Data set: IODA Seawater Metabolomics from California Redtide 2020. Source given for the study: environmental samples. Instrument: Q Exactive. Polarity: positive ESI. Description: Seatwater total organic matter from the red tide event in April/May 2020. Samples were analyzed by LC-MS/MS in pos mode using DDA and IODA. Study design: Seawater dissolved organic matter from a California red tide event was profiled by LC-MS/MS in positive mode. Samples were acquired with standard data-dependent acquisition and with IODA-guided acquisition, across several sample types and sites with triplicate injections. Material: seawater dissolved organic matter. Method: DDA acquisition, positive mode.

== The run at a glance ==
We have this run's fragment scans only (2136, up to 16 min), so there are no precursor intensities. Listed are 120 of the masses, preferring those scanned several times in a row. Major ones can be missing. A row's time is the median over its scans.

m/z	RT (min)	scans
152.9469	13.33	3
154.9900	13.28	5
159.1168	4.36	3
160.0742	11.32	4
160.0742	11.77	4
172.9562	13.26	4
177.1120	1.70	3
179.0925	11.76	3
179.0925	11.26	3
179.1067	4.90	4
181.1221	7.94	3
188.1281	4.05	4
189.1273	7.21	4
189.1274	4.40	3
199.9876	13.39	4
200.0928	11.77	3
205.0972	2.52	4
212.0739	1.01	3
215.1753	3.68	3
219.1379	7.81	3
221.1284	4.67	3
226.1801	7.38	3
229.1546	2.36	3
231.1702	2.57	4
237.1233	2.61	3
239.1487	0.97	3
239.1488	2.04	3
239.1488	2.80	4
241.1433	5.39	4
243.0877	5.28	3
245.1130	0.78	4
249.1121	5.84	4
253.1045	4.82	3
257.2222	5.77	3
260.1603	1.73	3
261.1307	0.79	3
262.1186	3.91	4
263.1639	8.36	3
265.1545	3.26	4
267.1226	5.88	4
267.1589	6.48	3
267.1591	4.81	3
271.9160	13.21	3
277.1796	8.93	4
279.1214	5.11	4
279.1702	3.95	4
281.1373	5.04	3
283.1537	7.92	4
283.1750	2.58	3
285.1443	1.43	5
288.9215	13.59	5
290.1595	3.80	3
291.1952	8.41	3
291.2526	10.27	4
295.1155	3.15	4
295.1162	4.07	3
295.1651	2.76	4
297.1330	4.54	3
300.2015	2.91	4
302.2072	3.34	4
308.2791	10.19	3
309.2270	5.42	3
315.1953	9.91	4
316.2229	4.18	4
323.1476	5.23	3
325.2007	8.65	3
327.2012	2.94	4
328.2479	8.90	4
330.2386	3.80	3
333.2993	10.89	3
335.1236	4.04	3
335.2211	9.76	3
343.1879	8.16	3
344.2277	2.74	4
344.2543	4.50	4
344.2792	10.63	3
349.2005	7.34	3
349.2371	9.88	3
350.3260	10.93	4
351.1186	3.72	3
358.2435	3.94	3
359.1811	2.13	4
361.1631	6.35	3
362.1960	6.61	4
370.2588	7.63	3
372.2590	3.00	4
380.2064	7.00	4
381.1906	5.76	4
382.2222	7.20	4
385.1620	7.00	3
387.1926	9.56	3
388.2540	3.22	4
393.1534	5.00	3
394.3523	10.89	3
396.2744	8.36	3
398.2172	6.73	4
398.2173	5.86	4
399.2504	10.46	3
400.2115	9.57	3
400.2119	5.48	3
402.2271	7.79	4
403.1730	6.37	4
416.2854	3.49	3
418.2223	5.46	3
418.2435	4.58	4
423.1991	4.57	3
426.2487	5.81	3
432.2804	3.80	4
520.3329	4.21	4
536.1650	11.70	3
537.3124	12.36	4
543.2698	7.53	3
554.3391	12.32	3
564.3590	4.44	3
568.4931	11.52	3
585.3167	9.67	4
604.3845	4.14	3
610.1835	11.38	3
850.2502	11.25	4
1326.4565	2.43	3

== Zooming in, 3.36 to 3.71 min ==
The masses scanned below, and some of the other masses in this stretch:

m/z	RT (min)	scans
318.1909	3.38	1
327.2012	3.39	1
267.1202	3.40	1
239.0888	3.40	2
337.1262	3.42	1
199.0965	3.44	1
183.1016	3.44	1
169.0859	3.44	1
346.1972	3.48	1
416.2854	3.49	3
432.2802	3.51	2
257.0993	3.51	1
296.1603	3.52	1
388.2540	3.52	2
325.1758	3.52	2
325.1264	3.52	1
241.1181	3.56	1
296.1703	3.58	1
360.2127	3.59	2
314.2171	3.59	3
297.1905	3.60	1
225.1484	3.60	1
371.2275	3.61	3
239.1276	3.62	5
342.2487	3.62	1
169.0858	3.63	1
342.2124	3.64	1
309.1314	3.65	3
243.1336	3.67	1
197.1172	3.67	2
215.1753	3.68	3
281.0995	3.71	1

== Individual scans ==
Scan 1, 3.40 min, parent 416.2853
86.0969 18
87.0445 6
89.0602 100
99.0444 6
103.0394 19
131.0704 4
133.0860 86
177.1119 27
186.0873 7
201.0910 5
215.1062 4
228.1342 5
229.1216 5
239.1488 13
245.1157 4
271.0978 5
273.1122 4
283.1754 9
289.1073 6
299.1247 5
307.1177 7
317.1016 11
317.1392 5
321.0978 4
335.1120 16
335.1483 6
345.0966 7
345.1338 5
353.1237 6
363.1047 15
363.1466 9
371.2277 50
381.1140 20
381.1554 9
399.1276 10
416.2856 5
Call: Likely formula C18H38O9 ([M+NH4]+, ion C18H42NO9+). Confidence 0.93. Likely class: Organooxygen compounds.
Peak assignments:
- m/z 87.0445 C4H7O2+
- m/z 89.0602 C4H9O2+
- m/z 99.0444 C5H7O2+
- m/z 103.0394 C4H7O3+
- m/z 131.0704 C6H11O3+
- m/z 177.1119 C8H17O4+
- m/z 201.0910 C13H13O2+
- m/z 215.1062 C14H15O2+
- m/z 239.1488 C10H23O6+ (C8H19NO3 lost)
- m/z 283.1754 C12H27O7+ (C6H15NO2 lost)
- m/z 371.2277 C16H35O9+ (C2H7N lost)
- m/z 416.2856 C18H42NO9+ precursor

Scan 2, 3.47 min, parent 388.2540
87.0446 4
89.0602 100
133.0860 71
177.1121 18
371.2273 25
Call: C16H34O9, seen as [M+NH4]+; assigned to Octaethylene glycol, OCCOCCOCCOCCOCCOCCOCCOCCO. Confidence 0.91. Likely class: Organooxygen compounds.
Structure candidates for C16H34O9 [M+NH4]+, most likely first:
- Octaethylene glycol, OCCOCCOCCOCCOCCOCCOCCOCCO, p=91%
- something else, p=9%
Peak assignments:
- m/z 87.0446 C4H7O2+
- m/z 89.0602 C4H9O2+ (piece *CCOCCO)
- m/z 177.1121 C8H17O4+ (piece *CCOCCOCCOCCO)
- m/z 371.2273 C16H35O9+ (NH3 lost)

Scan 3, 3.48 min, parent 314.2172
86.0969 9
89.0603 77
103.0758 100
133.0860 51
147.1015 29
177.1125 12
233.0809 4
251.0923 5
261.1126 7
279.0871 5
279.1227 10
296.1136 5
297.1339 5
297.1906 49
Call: Likely formula C13H28O7 ([M+NH4]+, ion C13H32NO7+). Confidence 0.99.
Structure candidates for C13H28O7 [M+NH4]+, most likely first:
- hexaethylene glycol monomethyl ether, COCCOCCOCCOCCOCCOCCO, p=46%
- something else, p=54%
Peak assignments:
- m/z 89.0603 C4H9O2+
- m/z 103.0758 C5H11O2+
- m/z 147.1015 C7H15O3+
- m/z 297.1906 C13H29O7+ (NH3 lost)

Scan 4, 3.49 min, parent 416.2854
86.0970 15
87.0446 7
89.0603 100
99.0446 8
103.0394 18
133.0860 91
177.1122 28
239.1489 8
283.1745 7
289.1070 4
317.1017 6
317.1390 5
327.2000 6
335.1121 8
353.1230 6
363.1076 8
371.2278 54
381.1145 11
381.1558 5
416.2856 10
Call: Likely formula C18H38O9 ([M+NH4]+, ion C18H42NO9+). Confidence 0.94. Likely class: Organooxygen compounds.
Peak assignments:
- m/z 87.0446 C4H7O2+
- m/z 89.0603 C4H9O2+
- m/z 99.0446 C5H7O2+
- m/z 103.0394 C4H7O3+
- m/z 177.1122 C8H17O4+
- m/z 239.1489 C10H23O6+ (C8H19NO3 lost)
- m/z 371.2278 C16H35O9+ (C2H7N lost)
- m/z 416.2856 C18H42NO9+ precursor

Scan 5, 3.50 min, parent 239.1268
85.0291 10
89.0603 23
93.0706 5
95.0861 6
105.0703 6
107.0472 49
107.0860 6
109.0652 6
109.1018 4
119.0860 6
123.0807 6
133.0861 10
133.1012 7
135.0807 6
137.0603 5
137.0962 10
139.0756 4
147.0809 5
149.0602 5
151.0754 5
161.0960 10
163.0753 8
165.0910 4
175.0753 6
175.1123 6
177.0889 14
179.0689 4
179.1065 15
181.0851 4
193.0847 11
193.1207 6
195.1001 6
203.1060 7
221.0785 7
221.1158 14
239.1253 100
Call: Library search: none. Formula: undetermined. Neutral losses: H2O to 221.1158, 2 H2O to 203.1060, C2H6O to 193.0847, C2H4O2 to 179.1065. Low-mass fragments fit 137.0962 C9H13O+, 137.0603 C8H9O2+, 119.0860 C9H11+, 109.1018 C8H13+, 109.0652 C7H9O+, 107.0860 C8H11+, 105.0703 C8H9+, 95.0861 C7H11+, 93.0706 C7H9+, 89.0603 C4H9O2+, 85.0291 C4H5O2+.

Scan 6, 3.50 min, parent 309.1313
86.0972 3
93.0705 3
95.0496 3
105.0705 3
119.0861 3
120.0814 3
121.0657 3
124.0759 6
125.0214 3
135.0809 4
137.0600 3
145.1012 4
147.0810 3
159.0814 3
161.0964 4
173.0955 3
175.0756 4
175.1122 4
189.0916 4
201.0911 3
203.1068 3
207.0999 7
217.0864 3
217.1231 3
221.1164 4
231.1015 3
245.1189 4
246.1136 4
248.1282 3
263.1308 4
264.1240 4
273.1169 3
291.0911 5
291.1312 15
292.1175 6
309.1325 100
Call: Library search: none. Formula: undetermined. Low-mass fragments fit 124.0759 C7H10NO+, 120.0814 C8H10N+, 119.0861 C9H11+, 105.0705 C8H9+, 95.0496 C6H7O+, 93.0705 C7H9+, 86.0972 C5H12N+.

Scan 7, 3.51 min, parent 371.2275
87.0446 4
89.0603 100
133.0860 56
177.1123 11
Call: C16H34O9, seen as [M+H]+; assigned to Octaethylene glycol, OCCOCCOCCOCCOCCOCCOCCOCCO. Confidence 0.92.
Structure candidates for C16H34O9 [M+H]+, most likely first:
- Octaethylene glycol, OCCOCCOCCOCCOCCOCCOCCOCCO, p=92%
- something else, p=8%
Peak assignments:
- m/z 87.0446 C4H7O2+
- m/z 89.0603 C4H9O2+ (piece *CCOCCO)
- m/z 177.1123 C8H17O4+ (piece *CCOCCOCCOCCO)

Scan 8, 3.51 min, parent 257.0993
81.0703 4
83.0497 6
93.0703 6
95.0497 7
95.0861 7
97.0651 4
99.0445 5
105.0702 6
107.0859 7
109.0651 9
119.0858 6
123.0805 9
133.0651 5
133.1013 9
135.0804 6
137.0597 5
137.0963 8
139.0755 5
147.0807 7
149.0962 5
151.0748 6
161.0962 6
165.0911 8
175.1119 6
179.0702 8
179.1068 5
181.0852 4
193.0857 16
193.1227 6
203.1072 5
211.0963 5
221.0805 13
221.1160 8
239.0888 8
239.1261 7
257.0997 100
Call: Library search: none. Formula: undetermined. Neutral losses: H2O to 239.0888. Low-mass fragments fit 119.0858 C9H11+, 107.0859 C8H11+, 105.0702 C8H9+, 99.0445 C5H7O2+, 97.0651 C6H9O+, 95.0861 C7H11+, 95.0497 C6H7O+, 93.0703 C7H9+, 83.0497 C5H7O+, 81.0703 C6H9+.

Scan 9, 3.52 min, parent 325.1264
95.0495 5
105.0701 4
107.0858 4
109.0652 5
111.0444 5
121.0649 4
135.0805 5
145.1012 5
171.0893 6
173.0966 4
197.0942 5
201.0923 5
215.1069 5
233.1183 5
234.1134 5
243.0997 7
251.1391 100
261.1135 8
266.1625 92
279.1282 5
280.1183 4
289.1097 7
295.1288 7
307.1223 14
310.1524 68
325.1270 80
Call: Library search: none. Formula: undetermined. Low-mass fragments fit 109.0652 C7H9O+.

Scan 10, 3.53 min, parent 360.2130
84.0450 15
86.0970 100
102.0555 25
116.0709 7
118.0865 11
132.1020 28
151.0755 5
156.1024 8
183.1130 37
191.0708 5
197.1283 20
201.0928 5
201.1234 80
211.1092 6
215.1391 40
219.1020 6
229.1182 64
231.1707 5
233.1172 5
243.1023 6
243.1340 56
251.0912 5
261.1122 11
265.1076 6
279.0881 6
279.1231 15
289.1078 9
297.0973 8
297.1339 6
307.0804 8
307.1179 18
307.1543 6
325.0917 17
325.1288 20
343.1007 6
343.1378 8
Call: Likely formula C16H29N3O6 ([M+H]+, ion C16H30N3O6+). Confidence 0.93.
Peak assignments:
- m/z 84.0450 C4H6NO+
- m/z 86.0970 C5H12N+
- m/z 102.0555 C4H8NO2+
- m/z 116.0709 C5H10NO2+
- m/z 118.0865 C5H12NO2+
- m/z 132.1020 C6H14NO2+
- m/z 151.0755 C9H11O2+
- m/z 156.1024 C8H14NO2+
- m/z 183.1130 C9H15N2O2+ (C7H15NO4 lost)
- m/z 191.0708 C11H11O3+
- m/z 197.1283 C10H17N2O2+ (C6H13NO4 lost)
- m/z 201.1234 C9H17N2O3+ (C7H13NO3 lost)
- m/z 215.1391 C10H19N2O3+ (C6H11NO3 lost)
- m/z 219.1020 C13H15O3+
- m/z 229.1182 C10H17N2O4+ (C6H13NO2 lost)
- m/z 231.1707 C11H23N2O3+ (C5H7NO3 lost)
- m/z 233.1172 C14H17O3+
- m/z 243.1340 C11H19N2O4+ (C5H11NO2 lost)

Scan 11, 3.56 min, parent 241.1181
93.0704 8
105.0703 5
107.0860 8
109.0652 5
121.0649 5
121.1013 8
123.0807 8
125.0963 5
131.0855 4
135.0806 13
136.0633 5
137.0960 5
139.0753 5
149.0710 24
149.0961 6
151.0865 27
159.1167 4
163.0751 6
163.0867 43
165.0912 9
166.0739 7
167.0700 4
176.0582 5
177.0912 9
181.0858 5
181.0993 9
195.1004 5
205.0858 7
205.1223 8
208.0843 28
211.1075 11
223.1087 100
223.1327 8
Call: Likely formula C11H16N2O4 ([M+H]+, ion C11H17N2O4+). Confidence 0.98.
Peak assignments:
- m/z 93.0704 C7H9+ (C4H8N2O4 lost)
- m/z 105.0703 C8H9+ (C3H8N2O4 lost)
- m/z 107.0860 C8H11+ (C3H6N2O4 lost)
- m/z 109.0652 C7H9O+ (C4H8N2O3 lost)
- m/z 121.0649 C8H9O+ (C3H8N2O3 lost)
- m/z 125.0963 C8H13O+ (C3H4N2O3 lost)
- m/z 131.0855 C10H11+ (CH6N2O4 lost)
- m/z 137.0960 C9H13O+ (C2H4N2O3 lost)
- m/z 139.0753 C8H11O2+ (C3H6N2O2 lost)
- m/z 149.0710 C8H9N2O+ (C3H8O3 lost)
- m/z 149.0961 C10H13O+ (CH4N2O3 lost)
- m/z 151.0865 C8H11N2O+ (C3H6O3 lost)
- m/z 163.0751 C10H11O2+ (CH6N2O2 lost)
- m/z 163.0867 C9H11N2O+ (C2H6O3 lost)
- m/z 167.0700 C9H11O3+ (C2H6N2O lost)
- m/z 181.0858 C10H13O3+ (CH4N2O lost)
- m/z 208.0843 C10H12N2O3+•
- m/z 211.1075 C10H15N2O3+ (CH2O lost)
- m/z 223.1087 C11H15N2O3+ (H2O lost)

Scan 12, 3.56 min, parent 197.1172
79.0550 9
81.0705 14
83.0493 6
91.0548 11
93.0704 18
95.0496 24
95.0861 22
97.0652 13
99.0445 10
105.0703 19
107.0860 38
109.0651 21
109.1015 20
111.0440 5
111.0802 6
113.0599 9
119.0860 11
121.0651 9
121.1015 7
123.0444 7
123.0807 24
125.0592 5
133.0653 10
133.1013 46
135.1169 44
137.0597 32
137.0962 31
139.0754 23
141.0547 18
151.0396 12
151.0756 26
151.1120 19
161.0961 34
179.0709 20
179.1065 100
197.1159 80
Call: Tentative: Loliolide (C11H16O3, [M+H]+), CC1(C)CC(O)CC2(C)OC(=O)C=C12, or a close isomer.
Peak assignments:
- m/z 79.0550 C6H7+ (C5H10O3 lost)
- m/z 81.0705 C6H9+ (C5H8O3 lost)
- m/z 83.0493 C5H7O+ (C6H10O2 lost)
- m/z 91.0548 C7H7+ (C4H10O3 lost)
- m/z 93.0704 C7H9+ (C4H8O3 lost)
- m/z 95.0496 C6H7O+ (C5H10O2 lost)
- m/z 95.0861 C7H11+ (C4H6O3 lost)
- m/z 99.0445 C5H7O2+ (C6H10O lost)
- m/z 105.0703 C8H9+ (C3H8O3 lost)
- m/z 107.0860 C8H11+ (C3H6O3 lost)
- m/z 109.0651 C7H9O+ (C4H8O2 lost)
- m/z 109.1015 C8H13+ (C3H4O3 lost)
- m/z 113.0599 C6H9O2+ (C5H8O lost)
- m/z 119.0860 C9H11+ (C2H6O3 lost)
- m/z 121.0651 C8H9O+ (C3H8O2 lost)
- m/z 123.0444 C7H7O2+ (C4H10O lost)
- m/z 135.1169 C10H15+ (CH2O3 lost)
- m/z 137.0597 C8H9O2+ (C3H8O lost)
- m/z 137.0962 C9H13O+ (C2H4O2 lost)
- m/z 151.0756 C9H11O2+ (C2H6O lost)
- m/z 151.1120 C10H15O+ (CH2O2 lost)
- m/z 161.0961 C11H13O+ (2 H2O lost)
- m/z 179.1065 C11H15O2+ (H2O lost)
- m/z 197.1159 C11H17O3+ precursor

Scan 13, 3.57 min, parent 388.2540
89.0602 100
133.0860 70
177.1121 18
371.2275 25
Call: C16H34O9, seen as [M+NH4]+; assigned to Octaethylene glycol, OCCOCCOCCOCCOCCOCCOCCOCCO. Confidence 0.91. Likely class: Organooxygen compounds.
Structure candidates for C16H34O9 [M+NH4]+, most likely first:
- Octaethylene glycol, OCCOCCOCCOCCOCCOCCOCCOCCO, p=91%
- something else, p=9%
Peak assignments:
- m/z 89.0602 C4H9O2+ (piece *CCOCCO)
- m/z 177.1121 C8H17O4+ (piece *CCOCCOCCOCCO)
- m/z 371.2275 C16H35O9+ (NH3 lost)

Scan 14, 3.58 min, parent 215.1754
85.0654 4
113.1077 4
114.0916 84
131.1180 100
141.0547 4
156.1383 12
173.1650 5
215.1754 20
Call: Likely formula C11H22N2O2 ([M+H]+, ion C11H23N2O2+). Confidence 0.99.
Peak assignments:
- m/z 85.0654 C5H9O+ (C6H14N2O lost)
- m/z 113.1077 C6H13N2+ (C5H10O2 lost)
- m/z 114.0916 C6H12NO+ (C5H11NO lost)
- m/z 131.1180 C6H15N2O+ (C5H8O lost)
- m/z 156.1383 C9H18NO+ (C2H5NO lost)
- m/z 173.1650 C9H21N2O+ (C2H2O lost)
- m/z 215.1754 C11H23N2O2+ precursor

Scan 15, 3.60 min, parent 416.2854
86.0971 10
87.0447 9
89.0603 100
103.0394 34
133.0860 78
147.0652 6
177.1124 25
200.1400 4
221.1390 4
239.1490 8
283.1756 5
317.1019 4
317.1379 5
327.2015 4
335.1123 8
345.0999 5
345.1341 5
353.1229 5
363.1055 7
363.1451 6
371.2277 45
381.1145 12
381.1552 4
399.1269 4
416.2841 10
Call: Likely formula C18H38O9 ([M+NH4]+, ion C18H42NO9+). Confidence 0.95.
Peak assignments:
- m/z 87.0447 C4H7O2+
- m/z 89.0603 C4H9O2+
- m/z 103.0394 C4H7O3+
- m/z 147.0652 C6H11O4+
- m/z 177.1124 C8H17O4+
- m/z 221.1390 C10H21O5+
- m/z 239.1490 C10H23O6+ (C8H19NO3 lost)
- m/z 283.1756 C12H27O7+ (C6H15NO2 lost)
- m/z 327.2015 C14H31O8+ (C4H11NO lost)
- m/z 371.2277 C16H35O9+ (C2H7N lost)
- m/z 416.2841 C18H42NO9+ precursor

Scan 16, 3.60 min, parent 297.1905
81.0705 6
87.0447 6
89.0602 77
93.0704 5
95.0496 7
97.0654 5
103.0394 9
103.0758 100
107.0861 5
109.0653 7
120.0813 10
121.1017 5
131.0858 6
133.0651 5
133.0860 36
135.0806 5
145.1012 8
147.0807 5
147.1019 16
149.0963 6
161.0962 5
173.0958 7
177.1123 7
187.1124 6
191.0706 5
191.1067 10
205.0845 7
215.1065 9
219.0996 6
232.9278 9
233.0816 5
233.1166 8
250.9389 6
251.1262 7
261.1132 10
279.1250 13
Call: Comes out with scan 3, and together they fit one molecule, C13H28O7, as [M+NH4]+ there and [M+H]+ here. From this scan alone: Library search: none. Candidate ion formulas, none certain: C13H29O7+, score 0.67. If right, neutral C13H28O7, [M+H]+. Under C13H29O7+: fragments: 177.1123 C8H17O4+, 161.0962 C11H13O+, 149.0963 C10H13O+, 147.1019 C7H15O3+, 147.0807 C10H11O+, 133.0651 C9H9O+, 131.0858 C10H11+, 109.0653 C7H9O+, 107.0861 C8H11+, 103.0758 C5H11O2+, 103.0394 C4H7O3+, 97.0654 C6H9O+, 95.0496 C6H7O+, 93.0704 C7H9+, 89.0602 C4H9O2+, 87.0447 C4H7O2+, 81.0705 C6H9+.

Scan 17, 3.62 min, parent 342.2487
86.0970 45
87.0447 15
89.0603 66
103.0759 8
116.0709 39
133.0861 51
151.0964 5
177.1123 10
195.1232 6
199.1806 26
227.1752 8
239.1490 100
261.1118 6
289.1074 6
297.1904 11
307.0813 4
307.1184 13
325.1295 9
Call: Best ion formula, uncertain: C15H36NO7+. Confidence 0.81.
Peak assignments:
- m/z 87.0447 C4H7O2+
- m/z 89.0603 C4H9O2+
- m/z 103.0759 C5H11O2+
- m/z 151.0964 C6H15O4+ (C9H21NO3 lost)
- m/z 177.1123 C8H17O4+
- m/z 195.1232 C8H19O5+ (C7H17NO2 lost)
- m/z 239.1490 C10H23O6+ (C5H13NO lost)
- m/z 297.1904 C13H29O7+ (C2H7N lost)

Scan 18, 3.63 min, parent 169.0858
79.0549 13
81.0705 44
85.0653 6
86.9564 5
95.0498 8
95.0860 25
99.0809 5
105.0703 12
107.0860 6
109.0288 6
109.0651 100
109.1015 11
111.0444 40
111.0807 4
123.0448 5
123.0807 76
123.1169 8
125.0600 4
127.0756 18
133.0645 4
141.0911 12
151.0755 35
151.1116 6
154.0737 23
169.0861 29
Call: The ion is C9H13O3+. Confidence 1.00.
Peak assignments:
- m/z 79.0549 C6H7+ (C3H6O3 lost)
- m/z 81.0705 C6H9+ (C3H4O3 lost)
- m/z 85.0653 C5H9O+ (C4H4O2 lost)
- m/z 95.0498 C6H7O+ (C3H6O2 lost)
- m/z 95.0860 C7H11+ (C2H2O3 lost)
- m/z 99.0809 C6H11O+ (C3H2O2 lost)
- m/z 105.0703 C8H9+ (CH2O2 + H2O lost)
- m/z 107.0860 C8H11+ (CH2O3 lost)
- m/z 109.0288 C6H5O2+ (C3H8O lost)
- m/z 109.0651 C7H9O+ (C2H4O2 lost)
- m/z 111.0444 C6H7O2+ (C3H6O lost)
- m/z 111.0807 C7H11O+ (C2H2O2 lost)
- m/z 123.0448 C7H7O2+ (C2H6O lost)
- m/z 125.0600 C7H9O2+ (C2H4O lost)
- m/z 127.0756 C7H11O2+ (C2H2O lost)
- m/z 133.0645 C9H9O+ (2 H2O lost)
- m/z 141.0911 C8H13O2+ (CO lost)
- m/z 151.0755 C9H11O2+ (H2O lost)
- m/z 169.0861 C9H13O3+ precursor

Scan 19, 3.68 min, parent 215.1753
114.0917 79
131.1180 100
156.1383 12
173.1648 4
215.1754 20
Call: Likely formula C11H22N2O2 ([M+H]+, ion C11H23N2O2+). Confidence 0.99.
Peak assignments:
- m/z 114.0917 C6H12NO+ (C5H11NO lost)
- m/z 131.1180 C6H15N2O+ (C5H8O lost)
- m/z 156.1383 C9H18NO+ (C2H5NO lost)
- m/z 173.1648 C9H21N2O+ (C2H2O lost)
- m/z 215.1754 C11H23N2O2+ precursor

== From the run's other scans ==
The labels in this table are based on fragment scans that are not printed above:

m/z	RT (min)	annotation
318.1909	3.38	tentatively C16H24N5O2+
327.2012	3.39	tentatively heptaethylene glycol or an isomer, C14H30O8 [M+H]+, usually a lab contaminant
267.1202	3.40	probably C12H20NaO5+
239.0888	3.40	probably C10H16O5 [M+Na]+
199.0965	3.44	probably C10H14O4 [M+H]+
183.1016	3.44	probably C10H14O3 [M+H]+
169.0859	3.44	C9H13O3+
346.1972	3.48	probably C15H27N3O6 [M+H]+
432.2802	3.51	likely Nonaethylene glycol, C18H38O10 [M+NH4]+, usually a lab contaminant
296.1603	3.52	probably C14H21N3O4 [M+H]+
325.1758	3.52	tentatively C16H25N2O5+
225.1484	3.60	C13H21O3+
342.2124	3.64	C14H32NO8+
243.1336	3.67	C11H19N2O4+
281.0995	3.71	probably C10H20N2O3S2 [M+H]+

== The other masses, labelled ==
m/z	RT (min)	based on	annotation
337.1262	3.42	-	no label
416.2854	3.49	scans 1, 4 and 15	probably C18H38O9 [M+NH4]+, in a PEG-type series, so probably a contaminant
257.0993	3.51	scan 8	no label
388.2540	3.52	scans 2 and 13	Octaethylene glycol, C16H34O9 [M+NH4]+, usually a lab contaminant
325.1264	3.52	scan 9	no label
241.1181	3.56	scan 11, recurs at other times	probably C11H16N2O4 [M+H]+ (perhaps background, or a peak's tail)
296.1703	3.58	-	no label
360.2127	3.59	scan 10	probably C16H29N3O6 [M+H]+
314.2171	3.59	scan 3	probably C13H28O7 [M+NH4]+, in a PEG-type series, so probably a contaminant
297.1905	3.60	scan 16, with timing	probably [M+H]+ of the molecule that gives 314.2171 (C13H28O7), in a PEG-type series, so probably a contaminant
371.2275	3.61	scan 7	Octaethylene glycol, C16H34O9 [M+H]+, usually a lab contaminant
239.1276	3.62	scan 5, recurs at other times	no label (perhaps background, or a peak's tail)
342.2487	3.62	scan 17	tentatively C15H36NO7+
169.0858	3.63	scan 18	C9H13O3+
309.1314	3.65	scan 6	no label
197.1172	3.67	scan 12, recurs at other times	tentatively Loliolide or an isomer, C11H16O3 [M+H]+ (perhaps background, or a peak's tail)
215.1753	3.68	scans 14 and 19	probably C11H22N2O2 [M+H]+

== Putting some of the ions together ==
- At 3.59 min, 2 masses probably come from one molecule, C13H28O7, in a PEG-type series, so probably a contaminant: 314.2171 [M+NH4]+ and 297.1905 [M+H]+.